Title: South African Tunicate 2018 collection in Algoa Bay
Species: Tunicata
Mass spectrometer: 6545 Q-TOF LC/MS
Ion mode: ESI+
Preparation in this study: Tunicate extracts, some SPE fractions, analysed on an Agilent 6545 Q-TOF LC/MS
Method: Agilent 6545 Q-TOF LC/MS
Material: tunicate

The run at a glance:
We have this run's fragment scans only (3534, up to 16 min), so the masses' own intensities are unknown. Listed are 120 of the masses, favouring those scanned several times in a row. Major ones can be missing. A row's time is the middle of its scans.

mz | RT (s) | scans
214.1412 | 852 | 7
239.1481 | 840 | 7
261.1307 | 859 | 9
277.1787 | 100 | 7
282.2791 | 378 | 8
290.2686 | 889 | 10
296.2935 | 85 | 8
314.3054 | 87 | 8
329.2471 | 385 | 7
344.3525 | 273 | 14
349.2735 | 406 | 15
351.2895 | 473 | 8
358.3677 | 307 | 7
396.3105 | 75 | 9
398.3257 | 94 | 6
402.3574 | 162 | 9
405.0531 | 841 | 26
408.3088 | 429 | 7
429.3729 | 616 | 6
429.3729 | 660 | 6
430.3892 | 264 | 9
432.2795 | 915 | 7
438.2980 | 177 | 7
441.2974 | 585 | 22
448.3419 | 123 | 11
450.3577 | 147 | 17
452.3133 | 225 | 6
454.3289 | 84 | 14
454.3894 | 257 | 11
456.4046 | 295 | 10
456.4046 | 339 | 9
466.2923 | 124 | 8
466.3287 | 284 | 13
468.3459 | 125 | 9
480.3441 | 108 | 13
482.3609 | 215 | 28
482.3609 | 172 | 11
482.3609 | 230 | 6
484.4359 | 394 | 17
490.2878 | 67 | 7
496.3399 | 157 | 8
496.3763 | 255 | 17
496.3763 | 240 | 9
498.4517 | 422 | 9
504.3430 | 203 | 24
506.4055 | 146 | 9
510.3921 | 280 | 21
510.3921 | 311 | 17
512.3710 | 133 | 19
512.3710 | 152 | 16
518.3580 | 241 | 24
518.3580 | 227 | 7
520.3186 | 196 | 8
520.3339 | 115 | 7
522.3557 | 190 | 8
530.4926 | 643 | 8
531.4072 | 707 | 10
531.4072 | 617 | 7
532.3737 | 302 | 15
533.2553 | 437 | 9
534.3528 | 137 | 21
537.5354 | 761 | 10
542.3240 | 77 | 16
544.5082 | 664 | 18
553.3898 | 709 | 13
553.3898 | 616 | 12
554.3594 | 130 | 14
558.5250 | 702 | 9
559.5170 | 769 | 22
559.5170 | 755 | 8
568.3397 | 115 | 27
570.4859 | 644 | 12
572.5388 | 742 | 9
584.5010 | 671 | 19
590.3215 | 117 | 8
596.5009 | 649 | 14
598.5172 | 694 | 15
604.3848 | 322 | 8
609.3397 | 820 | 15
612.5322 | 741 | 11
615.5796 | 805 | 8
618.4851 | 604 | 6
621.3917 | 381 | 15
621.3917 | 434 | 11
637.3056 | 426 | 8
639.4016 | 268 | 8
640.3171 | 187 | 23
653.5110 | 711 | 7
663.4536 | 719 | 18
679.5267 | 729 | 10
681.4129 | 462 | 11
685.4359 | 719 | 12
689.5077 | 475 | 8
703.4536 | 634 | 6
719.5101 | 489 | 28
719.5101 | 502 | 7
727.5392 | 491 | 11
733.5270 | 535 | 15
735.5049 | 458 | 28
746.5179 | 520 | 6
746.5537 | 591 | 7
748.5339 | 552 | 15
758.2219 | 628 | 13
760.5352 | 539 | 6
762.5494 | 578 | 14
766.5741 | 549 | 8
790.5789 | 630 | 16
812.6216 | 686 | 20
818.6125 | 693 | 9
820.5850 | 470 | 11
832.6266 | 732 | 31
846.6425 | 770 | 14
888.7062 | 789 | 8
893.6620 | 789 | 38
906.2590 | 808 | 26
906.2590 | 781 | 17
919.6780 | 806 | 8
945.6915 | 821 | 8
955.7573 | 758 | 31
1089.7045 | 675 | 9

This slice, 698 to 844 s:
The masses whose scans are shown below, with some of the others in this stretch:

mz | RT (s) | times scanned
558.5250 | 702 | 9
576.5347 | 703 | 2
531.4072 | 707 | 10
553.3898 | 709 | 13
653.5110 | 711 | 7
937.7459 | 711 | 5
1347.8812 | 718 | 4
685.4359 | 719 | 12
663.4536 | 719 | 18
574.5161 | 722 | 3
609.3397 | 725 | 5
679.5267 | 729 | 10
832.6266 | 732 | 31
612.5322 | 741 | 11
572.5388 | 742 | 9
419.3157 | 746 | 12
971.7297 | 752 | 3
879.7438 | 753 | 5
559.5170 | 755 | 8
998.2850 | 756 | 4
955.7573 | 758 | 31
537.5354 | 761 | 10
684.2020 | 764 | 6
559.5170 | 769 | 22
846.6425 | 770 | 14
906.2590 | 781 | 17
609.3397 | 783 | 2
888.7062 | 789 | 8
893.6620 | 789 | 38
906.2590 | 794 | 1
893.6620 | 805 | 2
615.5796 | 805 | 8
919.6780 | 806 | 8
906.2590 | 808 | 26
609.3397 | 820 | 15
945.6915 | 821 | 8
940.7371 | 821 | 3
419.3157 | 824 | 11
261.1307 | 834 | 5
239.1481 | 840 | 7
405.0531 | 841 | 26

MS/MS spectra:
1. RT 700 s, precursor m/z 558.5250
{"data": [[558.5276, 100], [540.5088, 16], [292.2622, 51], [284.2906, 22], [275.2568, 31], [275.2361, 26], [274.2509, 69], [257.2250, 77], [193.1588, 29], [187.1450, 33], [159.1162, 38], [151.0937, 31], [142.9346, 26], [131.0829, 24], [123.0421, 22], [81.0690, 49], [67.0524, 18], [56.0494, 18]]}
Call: Tentative formulas, best first: C37H68NO2+ 0.73. The first would be C37H67NO2 as [M+H]+. Under C37H68NO2+: assigned ions: 292.2622 C19H34NO+, 275.2361 C19H31O+, 274.2509 C19H32N+, 257.2250 C19H29+, 193.1588 C13H21O+, 159.1162 C12H15+, 81.0690 C6H9+, 56.0494 C3H6N+.

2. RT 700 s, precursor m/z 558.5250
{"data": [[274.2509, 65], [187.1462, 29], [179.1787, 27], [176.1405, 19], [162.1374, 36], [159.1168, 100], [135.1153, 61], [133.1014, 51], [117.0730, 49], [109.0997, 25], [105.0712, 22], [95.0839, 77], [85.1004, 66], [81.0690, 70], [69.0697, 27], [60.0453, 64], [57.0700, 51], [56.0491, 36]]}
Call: Tentative composition C37H68NO2+. Estimated probability 0.65.
Fragment ions:
274.2509: C19H32N+
179.1787: C13H23+
159.1168: C12H15+
133.1014: C10H13+
85.1004: C6H13+
81.0690: C6H9+
69.0697: C5H9+
57.0700: C4H9+

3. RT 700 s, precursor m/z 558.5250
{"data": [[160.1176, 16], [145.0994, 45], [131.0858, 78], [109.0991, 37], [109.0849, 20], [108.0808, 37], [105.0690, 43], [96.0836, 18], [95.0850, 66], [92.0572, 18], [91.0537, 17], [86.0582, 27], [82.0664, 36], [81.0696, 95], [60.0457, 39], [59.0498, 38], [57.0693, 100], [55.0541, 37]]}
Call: Tentative composition C37H68NO2+. A better scan would help confirm this. Estimated probability 0.85.
Fragment ions:
131.0858: C10H11+
108.0808: C7H10N+
105.0690: C8H9+
95.0850: C7H11+
91.0537: C7H7+
81.0696: C6H9+
59.0498: C3H7O+
57.0693: C4H9+
55.0541: C4H7+

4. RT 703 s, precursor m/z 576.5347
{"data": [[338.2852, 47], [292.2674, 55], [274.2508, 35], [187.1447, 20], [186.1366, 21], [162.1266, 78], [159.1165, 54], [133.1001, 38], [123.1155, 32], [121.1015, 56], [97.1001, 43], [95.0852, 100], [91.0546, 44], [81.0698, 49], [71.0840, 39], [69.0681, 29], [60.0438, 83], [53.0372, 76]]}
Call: Tentative composition C37H70NO3+. A better scan would help confirm this. Estimated probability 0.75.
Fragment ions:
274.2508: C19H32N+
162.1266: C11H16N+
159.1165: C12H15+
133.1001: C10H13+
121.1015: C9H13+
97.1001: C7H13+
95.0852: C7H11+
91.0546: C7H7+
81.0698: C6H9+
60.0438: C2H6NO+

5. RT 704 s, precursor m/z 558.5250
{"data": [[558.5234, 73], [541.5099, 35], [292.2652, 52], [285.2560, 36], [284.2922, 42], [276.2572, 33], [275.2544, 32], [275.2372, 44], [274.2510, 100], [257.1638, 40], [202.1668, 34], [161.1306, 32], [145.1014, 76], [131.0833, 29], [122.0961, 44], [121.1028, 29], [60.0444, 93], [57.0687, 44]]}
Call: The ion is C37H68NO2+. Estimated probability 0.93.
Fragment ions:
558.5234: C37H68NO2+ precursor
285.2560: C21H33+
275.2372: C19H31O+
274.2510: C19H32N+
145.1014: C11H13+
57.0687: C4H9+

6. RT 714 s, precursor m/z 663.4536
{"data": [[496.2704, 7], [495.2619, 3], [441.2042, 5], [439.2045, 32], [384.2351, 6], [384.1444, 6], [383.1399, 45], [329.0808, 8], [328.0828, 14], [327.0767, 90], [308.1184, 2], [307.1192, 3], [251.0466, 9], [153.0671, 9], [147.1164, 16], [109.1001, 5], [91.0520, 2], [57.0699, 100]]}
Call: Likely formula C42H63O4P ([M+H]+, ion C42H64O4P+). Estimated probability 0.96. Class: Organic phosphoric acids and derivatives.
Ranked candidates for C42H63O4P [M+H]+:
Tris(2,4-di-tert-butylphenyl)phosphate, CC(C)(C)c1ccc(OP(=O)(Oc2ccc(C(C)(C)C)cc2C(C)(C)C)Oc2ccc(C(C)(C)C)cc2C(C)(C)C)c(C(C)(C)C)c1, p=0.47
tris[2-(2,4,4-trimethylpentan-2-yl)phenyl] phosphate, CC(C)(C)CC(C)(C)c1ccccc1OP(=O)(Oc1ccccc1C(C)(C)CC(C)(C)C)Oc1ccccc1C(C)(C)CC(C)(C)C, p=0.05
something else, p=0.48
Fragment ions:
383.1399: C22H24O4P+
327.0767: C18H16O4P+
251.0466: C12H12O4P+
153.0671: C5H14O3P+
147.1164: C11H15+
109.1001: C8H13+
57.0699: C4H9+

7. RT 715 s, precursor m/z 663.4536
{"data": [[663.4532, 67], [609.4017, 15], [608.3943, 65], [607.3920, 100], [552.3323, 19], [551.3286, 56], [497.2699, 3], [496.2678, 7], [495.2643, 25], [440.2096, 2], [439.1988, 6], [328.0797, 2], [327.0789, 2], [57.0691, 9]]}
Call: Neutral formula C42H63O4P ([M+H]+); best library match Tris(2,4-di-tert-butylphenyl)phosphate, SMILES CC(C)(C)c1ccc(OP(=O)(Oc2ccc(C(C)(C)C)cc2C(C)(C)C)Oc2ccc(C(C)(C)C)cc2C(C)(C)C)c(C(C)(C)C)c1. Isomers are not excluded. (Organic phosphoric acids and derivatives).
Fragment ions:
663.4532: C42H64O4P+ precursor
609.4017: C38H58O4P+
608.3943: C38H57O4P+•
607.3920: C38H56O4P+
551.3286: C34H48O4P+
495.2643: C30H40O4P+

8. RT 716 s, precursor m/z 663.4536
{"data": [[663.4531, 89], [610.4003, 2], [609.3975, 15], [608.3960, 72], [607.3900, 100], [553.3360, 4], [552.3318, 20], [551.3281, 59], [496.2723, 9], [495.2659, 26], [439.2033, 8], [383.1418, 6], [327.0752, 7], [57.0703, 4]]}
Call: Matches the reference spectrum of Tris(2,4-di-tert-butylphenyl)phosphate. Formula C42H63O4P, ion [M+H]+, structure CC(C)(C)c1ccc(OP(=O)(Oc2ccc(C(C)(C)C)cc2C(C)(C)C)Oc2ccc(C(C)(C)C)cc2C(C)(C)C)c(C(C)(C)C)c1. No standard was run, so an isomer is possible. Class: Organic acids and derivatives > Organic phosphoric acids and derivatives.
Fragment ions:
663.4531: C42H64O4P+ precursor
608.3960: C38H57O4P+•
607.3900: C38H56O4P+
551.3281: C34H48O4P+
495.2659: C30H40O4P+
439.2033: C26H32O4P+

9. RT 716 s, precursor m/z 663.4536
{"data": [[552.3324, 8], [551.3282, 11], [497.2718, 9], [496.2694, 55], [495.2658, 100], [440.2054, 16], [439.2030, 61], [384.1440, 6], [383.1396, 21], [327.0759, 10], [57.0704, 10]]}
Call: [M+H]+ of C42H63O4P. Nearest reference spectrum Tris(2,4-di-tert-butylphenyl)phosphate, CC(C)(C)c1ccc(OP(=O)(Oc2ccc(C(C)(C)C)cc2C(C)(C)C)Oc2ccc(C(C)(C)C)cc2C(C)(C)C)c(C(C)(C)C)c1; the fit is partial, so an isomer is as likely. Compound class: Organic acids and derivatives > Organic phosphoric acids and derivatives.
Fragment ions:
551.3282: C34H48O4P+
496.2694: C30H41O4P+•
495.2658: C30H40O4P+
439.2030: C26H32O4P+
383.1396: C22H24O4P+
327.0759: C18H16O4P+

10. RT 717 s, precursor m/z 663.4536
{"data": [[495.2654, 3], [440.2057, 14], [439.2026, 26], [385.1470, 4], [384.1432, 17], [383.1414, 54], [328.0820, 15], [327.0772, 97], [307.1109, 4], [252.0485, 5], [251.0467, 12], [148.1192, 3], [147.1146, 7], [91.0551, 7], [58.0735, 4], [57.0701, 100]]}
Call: Likely formula C42H63O4P ([M+H]+, ion C42H64O4P+). Estimated probability 0.97. Class: Organic phosphoric acids and derivatives.
Ranked candidates for C42H63O4P [M+H]+:
Tris(2,4-di-tert-butylphenyl)phosphate, CC(C)(C)c1ccc(OP(=O)(Oc2ccc(C(C)(C)C)cc2C(C)(C)C)Oc2ccc(C(C)(C)C)cc2C(C)(C)C)c(C(C)(C)C)c1, p=0.47
tris[2-(2,4,4-trimethylpentan-2-yl)phenyl] phosphate, CC(C)(C)CC(C)(C)c1ccccc1OP(=O)(Oc1ccccc1C(C)(C)CC(C)(C)C)Oc1ccccc1C(C)(C)CC(C)(C)C, p=0.05
something else, p=0.48
Fragment ions:
439.2026: C26H32O4P+
383.1414: C22H24O4P+
327.0772: C18H16O4P+
251.0467: C12H12O4P+
57.0701: C4H9+

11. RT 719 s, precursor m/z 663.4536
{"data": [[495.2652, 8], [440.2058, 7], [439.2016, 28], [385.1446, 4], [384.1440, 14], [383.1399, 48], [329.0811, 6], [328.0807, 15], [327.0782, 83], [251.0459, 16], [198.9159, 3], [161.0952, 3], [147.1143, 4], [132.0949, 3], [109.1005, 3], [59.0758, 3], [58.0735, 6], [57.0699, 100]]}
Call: Likely formula C42H63O4P ([M+H]+, ion C42H64O4P+). Estimated probability 0.96. Class: Organic phosphoric acids and derivatives.
Ranked candidates for C42H63O4P [M+H]+:
Tris(2,4-di-tert-butylphenyl)phosphate, CC(C)(C)c1ccc(OP(=O)(Oc2ccc(C(C)(C)C)cc2C(C)(C)C)Oc2ccc(C(C)(C)C)cc2C(C)(C)C)c(C(C)(C)C)c1, p=0.46
tris[2-(2,4,4-trimethylpentan-2-yl)phenyl] phosphate, CC(C)(C)CC(C)(C)c1ccccc1OP(=O)(Oc1ccccc1C(C)(C)CC(C)(C)C)Oc1ccccc1C(C)(C)CC(C)(C)C, p=0.05
something else, p=0.49
Fragment ions:
495.2652: C30H40O4P+
439.2016: C26H32O4P+
383.1399: C22H24O4P+
251.0459: C12H12O4P+
57.0699: C4H9+

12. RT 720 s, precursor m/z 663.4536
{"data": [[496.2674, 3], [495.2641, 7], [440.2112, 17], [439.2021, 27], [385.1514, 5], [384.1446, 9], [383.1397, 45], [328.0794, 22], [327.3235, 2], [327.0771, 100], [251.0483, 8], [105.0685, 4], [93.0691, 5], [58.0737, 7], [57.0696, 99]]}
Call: Likely formula C42H63O4P ([M+H]+, ion C42H64O4P+). Estimated probability 0.96. Class: Organic phosphoric acids and derivatives.
Ranked candidates for C42H63O4P [M+H]+:
Tris(2,4-di-tert-butylphenyl)phosphate, CC(C)(C)c1ccc(OP(=O)(Oc2ccc(C(C)(C)C)cc2C(C)(C)C)Oc2ccc(C(C)(C)C)cc2C(C)(C)C)c(C(C)(C)C)c1, p=0.47
tris[2-(2,4,4-trimethylpentan-2-yl)phenyl] phosphate, CC(C)(C)CC(C)(C)c1ccccc1OP(=O)(Oc1ccccc1C(C)(C)CC(C)(C)C)Oc1ccccc1C(C)(C)CC(C)(C)C, p=0.05
something else, p=0.48
Fragment ions:
495.2641: C30H40O4P+
440.2112: C26H33O4P+•
439.2021: C26H32O4P+
383.1397: C22H24O4P+
327.0771: C18H16O4P+
93.0691: C7H9+
57.0696: C4H9+

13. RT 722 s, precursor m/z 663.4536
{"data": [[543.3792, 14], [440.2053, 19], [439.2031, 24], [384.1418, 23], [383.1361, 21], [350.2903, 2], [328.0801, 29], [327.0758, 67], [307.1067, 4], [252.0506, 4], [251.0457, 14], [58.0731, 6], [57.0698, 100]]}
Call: Likely formula C42H63O4P ([M+H]+, ion C42H64O4P+). Estimated probability 0.94. Class: Organic phosphoric acids and derivatives.
Ranked candidates for C42H63O4P [M+H]+:
Tris(2,4-di-tert-butylphenyl)phosphate, CC(C)(C)c1ccc(OP(=O)(Oc2ccc(C(C)(C)C)cc2C(C)(C)C)Oc2ccc(C(C)(C)C)cc2C(C)(C)C)c(C(C)(C)C)c1, p=0.46
tris[2-(2,4,4-trimethylpentan-2-yl)phenyl] phosphate, CC(C)(C)CC(C)(C)c1ccccc1OP(=O)(Oc1ccccc1C(C)(C)CC(C)(C)C)Oc1ccccc1C(C)(C)CC(C)(C)C, p=0.05
something else, p=0.49
Fragment ions:
439.2031: C26H32O4P+
327.0758: C18H16O4P+
307.1067: C16H20O4P+
251.0457: C12H12O4P+
57.0698: C4H9+

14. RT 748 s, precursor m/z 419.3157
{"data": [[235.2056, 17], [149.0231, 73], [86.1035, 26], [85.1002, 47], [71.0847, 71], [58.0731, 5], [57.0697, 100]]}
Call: Ion C26H43O4+; neutral C26H42O4, RDBE 6; structure open.
Fragment ions:
235.2056: C16H27O+
149.0231: C8H5O3+
85.1002: C6H13+
71.0847: C5H11+
57.0697: C4H9+

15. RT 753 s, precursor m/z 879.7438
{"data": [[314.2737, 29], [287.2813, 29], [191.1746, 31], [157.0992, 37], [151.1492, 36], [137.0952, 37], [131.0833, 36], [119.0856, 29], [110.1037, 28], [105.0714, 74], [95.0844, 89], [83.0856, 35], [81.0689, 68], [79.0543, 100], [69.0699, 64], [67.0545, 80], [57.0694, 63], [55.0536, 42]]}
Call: The ion is C57H99O6+. Estimated probability 0.98.
Fragment ions:
137.0952: C9H13O+
119.0856: C9H11+
95.0844: C7H11+
83.0856: C6H11+
81.0689: C6H9+
79.0543: C6H7+
69.0699: C5H9+
67.0545: C5H7+
57.0694: C4H9+
55.0536: C4H7+

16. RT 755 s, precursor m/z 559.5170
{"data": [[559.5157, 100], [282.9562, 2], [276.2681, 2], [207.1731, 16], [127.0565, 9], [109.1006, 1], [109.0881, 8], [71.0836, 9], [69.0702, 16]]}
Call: Likely formula C34H68N2O2 ([M+Na]+, ion C34H68N2NaO2+). Another ion of the same compound would help confirm this. Estimated probability 0.92.
Fragment ions:
559.5157: C34H68N2NaO2+ precursor
276.2681: C19H34N+
207.1731: C14H23O+
109.1006: C8H13+
69.0702: C5H9+

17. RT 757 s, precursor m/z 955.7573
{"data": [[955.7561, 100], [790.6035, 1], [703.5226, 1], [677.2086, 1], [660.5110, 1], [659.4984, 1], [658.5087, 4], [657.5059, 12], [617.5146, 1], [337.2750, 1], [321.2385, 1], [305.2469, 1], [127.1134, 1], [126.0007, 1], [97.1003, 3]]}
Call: Likely formula C57H104O9 ([M+Na]+, ion C57H104NaO9+). Estimated probability 0.92. Class: Glycerolipids.
Fragment ions:
955.7561: C57H104NaO9+ precursor
617.5146: C39H69O5+
321.2385: C18H34NaO3+
305.2469: C20H33O2+
97.1003: C7H13+

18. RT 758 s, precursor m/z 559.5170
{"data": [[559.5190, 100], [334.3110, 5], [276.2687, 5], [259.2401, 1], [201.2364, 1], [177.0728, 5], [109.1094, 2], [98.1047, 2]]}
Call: Likely formula C34H68N2O2 ([M+Na]+, ion C34H68N2NaO2+). Another ion of the same compound would help confirm this. Estimated probability 0.93.
Fragment ions:
559.5190: C34H68N2NaO2+ precursor
334.3110: C22H40NO+
276.2687: C19H34N+

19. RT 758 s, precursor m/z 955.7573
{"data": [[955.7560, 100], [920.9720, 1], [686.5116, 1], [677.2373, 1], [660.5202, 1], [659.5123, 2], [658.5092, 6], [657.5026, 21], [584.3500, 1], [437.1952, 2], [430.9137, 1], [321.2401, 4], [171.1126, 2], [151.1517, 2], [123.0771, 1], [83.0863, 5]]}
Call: Likely formula C57H104O9 ([M+Na]+, ion C57H104NaO9+). Estimated probability 0.95. Class: Glycerolipids.
Fragment ions:
955.7560: C57H104NaO9+ precursor
658.5092: C39H71NaO6+•
657.5026: C39H70NaO6+
123.0771: C6H12NaO+

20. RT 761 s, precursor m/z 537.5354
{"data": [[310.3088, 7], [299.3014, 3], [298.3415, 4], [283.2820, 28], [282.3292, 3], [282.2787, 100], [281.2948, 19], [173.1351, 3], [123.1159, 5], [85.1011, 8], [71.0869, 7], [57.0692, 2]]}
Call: Likely formula C34H68N2O2 ([M+H]+, ion C34H69N2O2+). Estimated probability 0.98.
Ranked candidates for C34H68N2O2 [M+H]+:
N-[2-(hexadecanoylamino)ethyl]hexadecanamide, CCCCCCCCCCCCCCCC(=O)NCCNC(=O)CCCCCCCCCCCCCCC, p=0.50
something else, p=0.50
Fragment ions:
310.3088: C20H40NO+
282.2787: C18H36NO+
281.2948: C18H37N2+
123.1159: C9H15+
85.1011: C6H13+

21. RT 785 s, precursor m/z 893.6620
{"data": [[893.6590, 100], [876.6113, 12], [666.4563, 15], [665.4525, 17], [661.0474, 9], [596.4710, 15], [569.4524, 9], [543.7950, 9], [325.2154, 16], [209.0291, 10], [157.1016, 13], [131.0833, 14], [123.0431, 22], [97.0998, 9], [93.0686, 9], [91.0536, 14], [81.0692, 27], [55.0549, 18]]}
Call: Tentative composition C57H90NaO6+.
Fragment ions:
893.6590: C57H90NaO6+ precursor
666.4563: C43H63NaO4+•
665.4525: C43H62NaO4+
325.2154: C22H29O2+
157.1016: C12H13+
123.0431: C7H7O2+
91.0536: C7H7+
81.0692: C6H9+
55.0549: C4H7+

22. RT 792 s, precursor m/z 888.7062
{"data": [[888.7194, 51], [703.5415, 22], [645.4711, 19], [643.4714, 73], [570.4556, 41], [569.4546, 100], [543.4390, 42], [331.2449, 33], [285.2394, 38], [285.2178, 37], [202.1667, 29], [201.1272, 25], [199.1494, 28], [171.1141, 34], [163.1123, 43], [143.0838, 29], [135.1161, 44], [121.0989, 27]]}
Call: triacylglycerol; TG 54:10; C57H90O6; [M+NH4]+. Only the total of carbons and double bonds is known.
Fragment ions:
645.4711: C42H63NO4+•
643.4714: C43H63O4+
569.4546: C37H61O4+
543.4390: C35H59O4+
201.1272: C14H17O+
135.1161: C10H15+

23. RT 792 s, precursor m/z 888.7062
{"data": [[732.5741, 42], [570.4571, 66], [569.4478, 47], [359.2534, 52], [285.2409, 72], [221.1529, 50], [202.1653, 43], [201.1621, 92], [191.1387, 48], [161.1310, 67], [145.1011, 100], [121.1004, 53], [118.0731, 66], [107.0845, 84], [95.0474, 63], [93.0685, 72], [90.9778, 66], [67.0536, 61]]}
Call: The ion is C57H94NO6+.

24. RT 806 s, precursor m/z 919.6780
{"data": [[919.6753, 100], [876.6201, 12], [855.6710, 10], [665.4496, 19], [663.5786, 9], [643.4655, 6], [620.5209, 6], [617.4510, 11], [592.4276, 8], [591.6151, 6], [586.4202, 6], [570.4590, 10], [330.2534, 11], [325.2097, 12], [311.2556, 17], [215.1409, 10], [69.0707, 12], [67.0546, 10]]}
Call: Tentative composition C59H92NaO6+.
Fragment ions:
919.6753: C59H92NaO6+ precursor
876.6201: C56H85NaO6+•
665.4496: C43H62NaO4+
643.4655: C41H64NaO4+
592.4276: C42H56O2+•
570.4590: C35H63NaO4+•
215.1409: C13H20NaO+
67.0546: C5H7+

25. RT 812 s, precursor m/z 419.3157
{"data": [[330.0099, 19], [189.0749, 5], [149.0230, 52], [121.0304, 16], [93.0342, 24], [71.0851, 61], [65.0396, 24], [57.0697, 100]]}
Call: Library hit: Diisononyl phthalate; C26H42O4; [M+H]+; CC(C)CCCCCCOC(=O)c1ccccc1C(=O)OCCCCCCC(C)C. No standard was run, so an isomer is possible. Class: Benzenoids > Benzene and substituted derivatives.
Fragment ions:
149.0230: C8H5O3+
93.0342: C6H5O+
71.0851: C5H11+
57.0697: C4H9+

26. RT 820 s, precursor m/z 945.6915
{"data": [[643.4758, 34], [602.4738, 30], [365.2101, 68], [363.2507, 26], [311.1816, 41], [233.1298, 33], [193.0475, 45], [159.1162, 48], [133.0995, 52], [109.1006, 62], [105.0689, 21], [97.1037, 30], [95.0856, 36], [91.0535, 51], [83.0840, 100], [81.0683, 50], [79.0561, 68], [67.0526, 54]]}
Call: Tentative composition C61H94NaO6+. Another ion of the same compound would help confirm this. Estimated probability 0.72.
Fragment ions:
365.2101: C24H29O3+
311.1816: C15H28NaO5+
193.0475: C8H10NaO4+
159.1162: C12H15+
109.1006: C8H13+
105.0689: C8H9+
95.0856: C7H11+
91.0535: C7H7+

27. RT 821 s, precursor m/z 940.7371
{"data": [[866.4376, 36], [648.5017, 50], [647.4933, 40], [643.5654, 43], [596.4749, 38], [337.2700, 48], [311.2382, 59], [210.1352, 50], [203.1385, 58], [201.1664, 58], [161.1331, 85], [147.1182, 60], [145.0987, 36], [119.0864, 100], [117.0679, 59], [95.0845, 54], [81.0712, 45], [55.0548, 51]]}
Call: The ion is C61H98NO6+.

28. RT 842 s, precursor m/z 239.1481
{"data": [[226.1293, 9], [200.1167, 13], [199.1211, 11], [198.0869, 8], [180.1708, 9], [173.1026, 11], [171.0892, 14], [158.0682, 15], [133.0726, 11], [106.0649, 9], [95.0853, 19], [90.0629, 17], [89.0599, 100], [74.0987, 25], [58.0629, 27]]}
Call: Tentatively pentaethylene glycol, OCCOCCOCCOCCOCCO (C10H22O6, [M+H]+).

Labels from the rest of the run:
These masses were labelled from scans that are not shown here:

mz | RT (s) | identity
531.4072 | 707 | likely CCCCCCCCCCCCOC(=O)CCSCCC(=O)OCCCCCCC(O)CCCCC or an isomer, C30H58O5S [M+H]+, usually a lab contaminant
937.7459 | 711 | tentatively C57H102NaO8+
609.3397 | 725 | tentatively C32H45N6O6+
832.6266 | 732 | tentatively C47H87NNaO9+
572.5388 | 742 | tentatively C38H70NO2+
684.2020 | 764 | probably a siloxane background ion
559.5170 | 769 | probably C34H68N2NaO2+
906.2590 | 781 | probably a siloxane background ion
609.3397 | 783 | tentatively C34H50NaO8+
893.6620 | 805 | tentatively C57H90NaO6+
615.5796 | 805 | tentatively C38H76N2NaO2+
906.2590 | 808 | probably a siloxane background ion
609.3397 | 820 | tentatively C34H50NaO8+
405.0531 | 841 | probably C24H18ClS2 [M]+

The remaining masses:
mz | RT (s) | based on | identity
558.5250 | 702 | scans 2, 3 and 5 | tentatively C37H68NO2+
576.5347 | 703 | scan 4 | tentatively C37H70NO3+
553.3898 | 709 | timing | probably [M+Na]+ of the molecule that gives 531.4072 (likely CCCCCCCCCCCCOC(=O)CCSCCC(=O)OCCCCCCC(O)CCCCC or an isomer), usually a lab contaminant
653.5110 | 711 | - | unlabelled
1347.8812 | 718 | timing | probably [2M+Na]+ of the molecule that gives 663.4536 (putatively Tris(2,4-di-tert-butylphenyl)phosphate), usually a lab contaminant
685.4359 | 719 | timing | probably [M+Na]+ of the molecule that gives 663.4536 (putatively Tris(2,4-di-tert-butylphenyl)phosphate), usually a lab contaminant
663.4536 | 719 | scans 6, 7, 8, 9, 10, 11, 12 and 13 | putatively Tris(2,4-di-tert-butylphenyl)phosphate, C42H63O4P [M+H]+, usually a lab contaminant
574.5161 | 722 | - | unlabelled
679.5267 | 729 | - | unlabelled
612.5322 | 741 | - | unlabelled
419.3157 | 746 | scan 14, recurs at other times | C26H43O4+ (perhaps background, or a peak's tail)
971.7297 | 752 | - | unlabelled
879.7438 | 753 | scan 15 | C57H99O6+
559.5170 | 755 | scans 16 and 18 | probably C34H68N2O2 [M+Na]+
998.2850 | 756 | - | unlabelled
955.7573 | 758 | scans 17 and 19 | probably C57H104O9 [M+Na]+
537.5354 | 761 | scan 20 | probably C34H68N2O2 [M+H]+
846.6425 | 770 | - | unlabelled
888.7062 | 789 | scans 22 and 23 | TG 54:10, C57H90O6 [M+NH4]+
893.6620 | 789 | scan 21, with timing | probably [M+Na]+ of the molecule that gives 888.7062 (TG 54:10)
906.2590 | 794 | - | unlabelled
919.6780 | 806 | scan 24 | tentatively C59H92NaO6+
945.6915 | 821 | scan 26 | tentatively C61H94NaO6+
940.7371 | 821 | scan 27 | probably C61H98NO6+
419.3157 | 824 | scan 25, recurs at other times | putatively Diisononyl phthalate or an isomer, C26H42O4 [M+H]+, usually a lab contaminant (perhaps background, or a peak's tail)
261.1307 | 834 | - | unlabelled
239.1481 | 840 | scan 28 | tentatively pentaethylene glycol, C10H22O6 [M+H]+, usually a lab contaminant

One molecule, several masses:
- At 707 s, 2 masses probably come from one molecule, likely CCCCCCCCCCCCOC(=O)CCSCCC(=O)OCCCCCCC(O)CCCCC or an isomer (C30H58O5S), usually a lab contaminant: 531.4072 [M+H]+ and 553.3898 [M+Na]+.
- At 719 s, 3 masses probably come from one molecule, putatively Tris(2,4-di-tert-butylphenyl)phosphate (C42H63O4P), usually a lab contaminant: 663.4536 [M+H]+, 685.4359 [M+Na]+ and 1347.8812 [2M+Na]+.
- At 789 s, 2 masses probably come from one molecule, TG 54:10 (C57H90O6): 888.7062 [M+NH4]+ and 893.6620 [M+Na]+.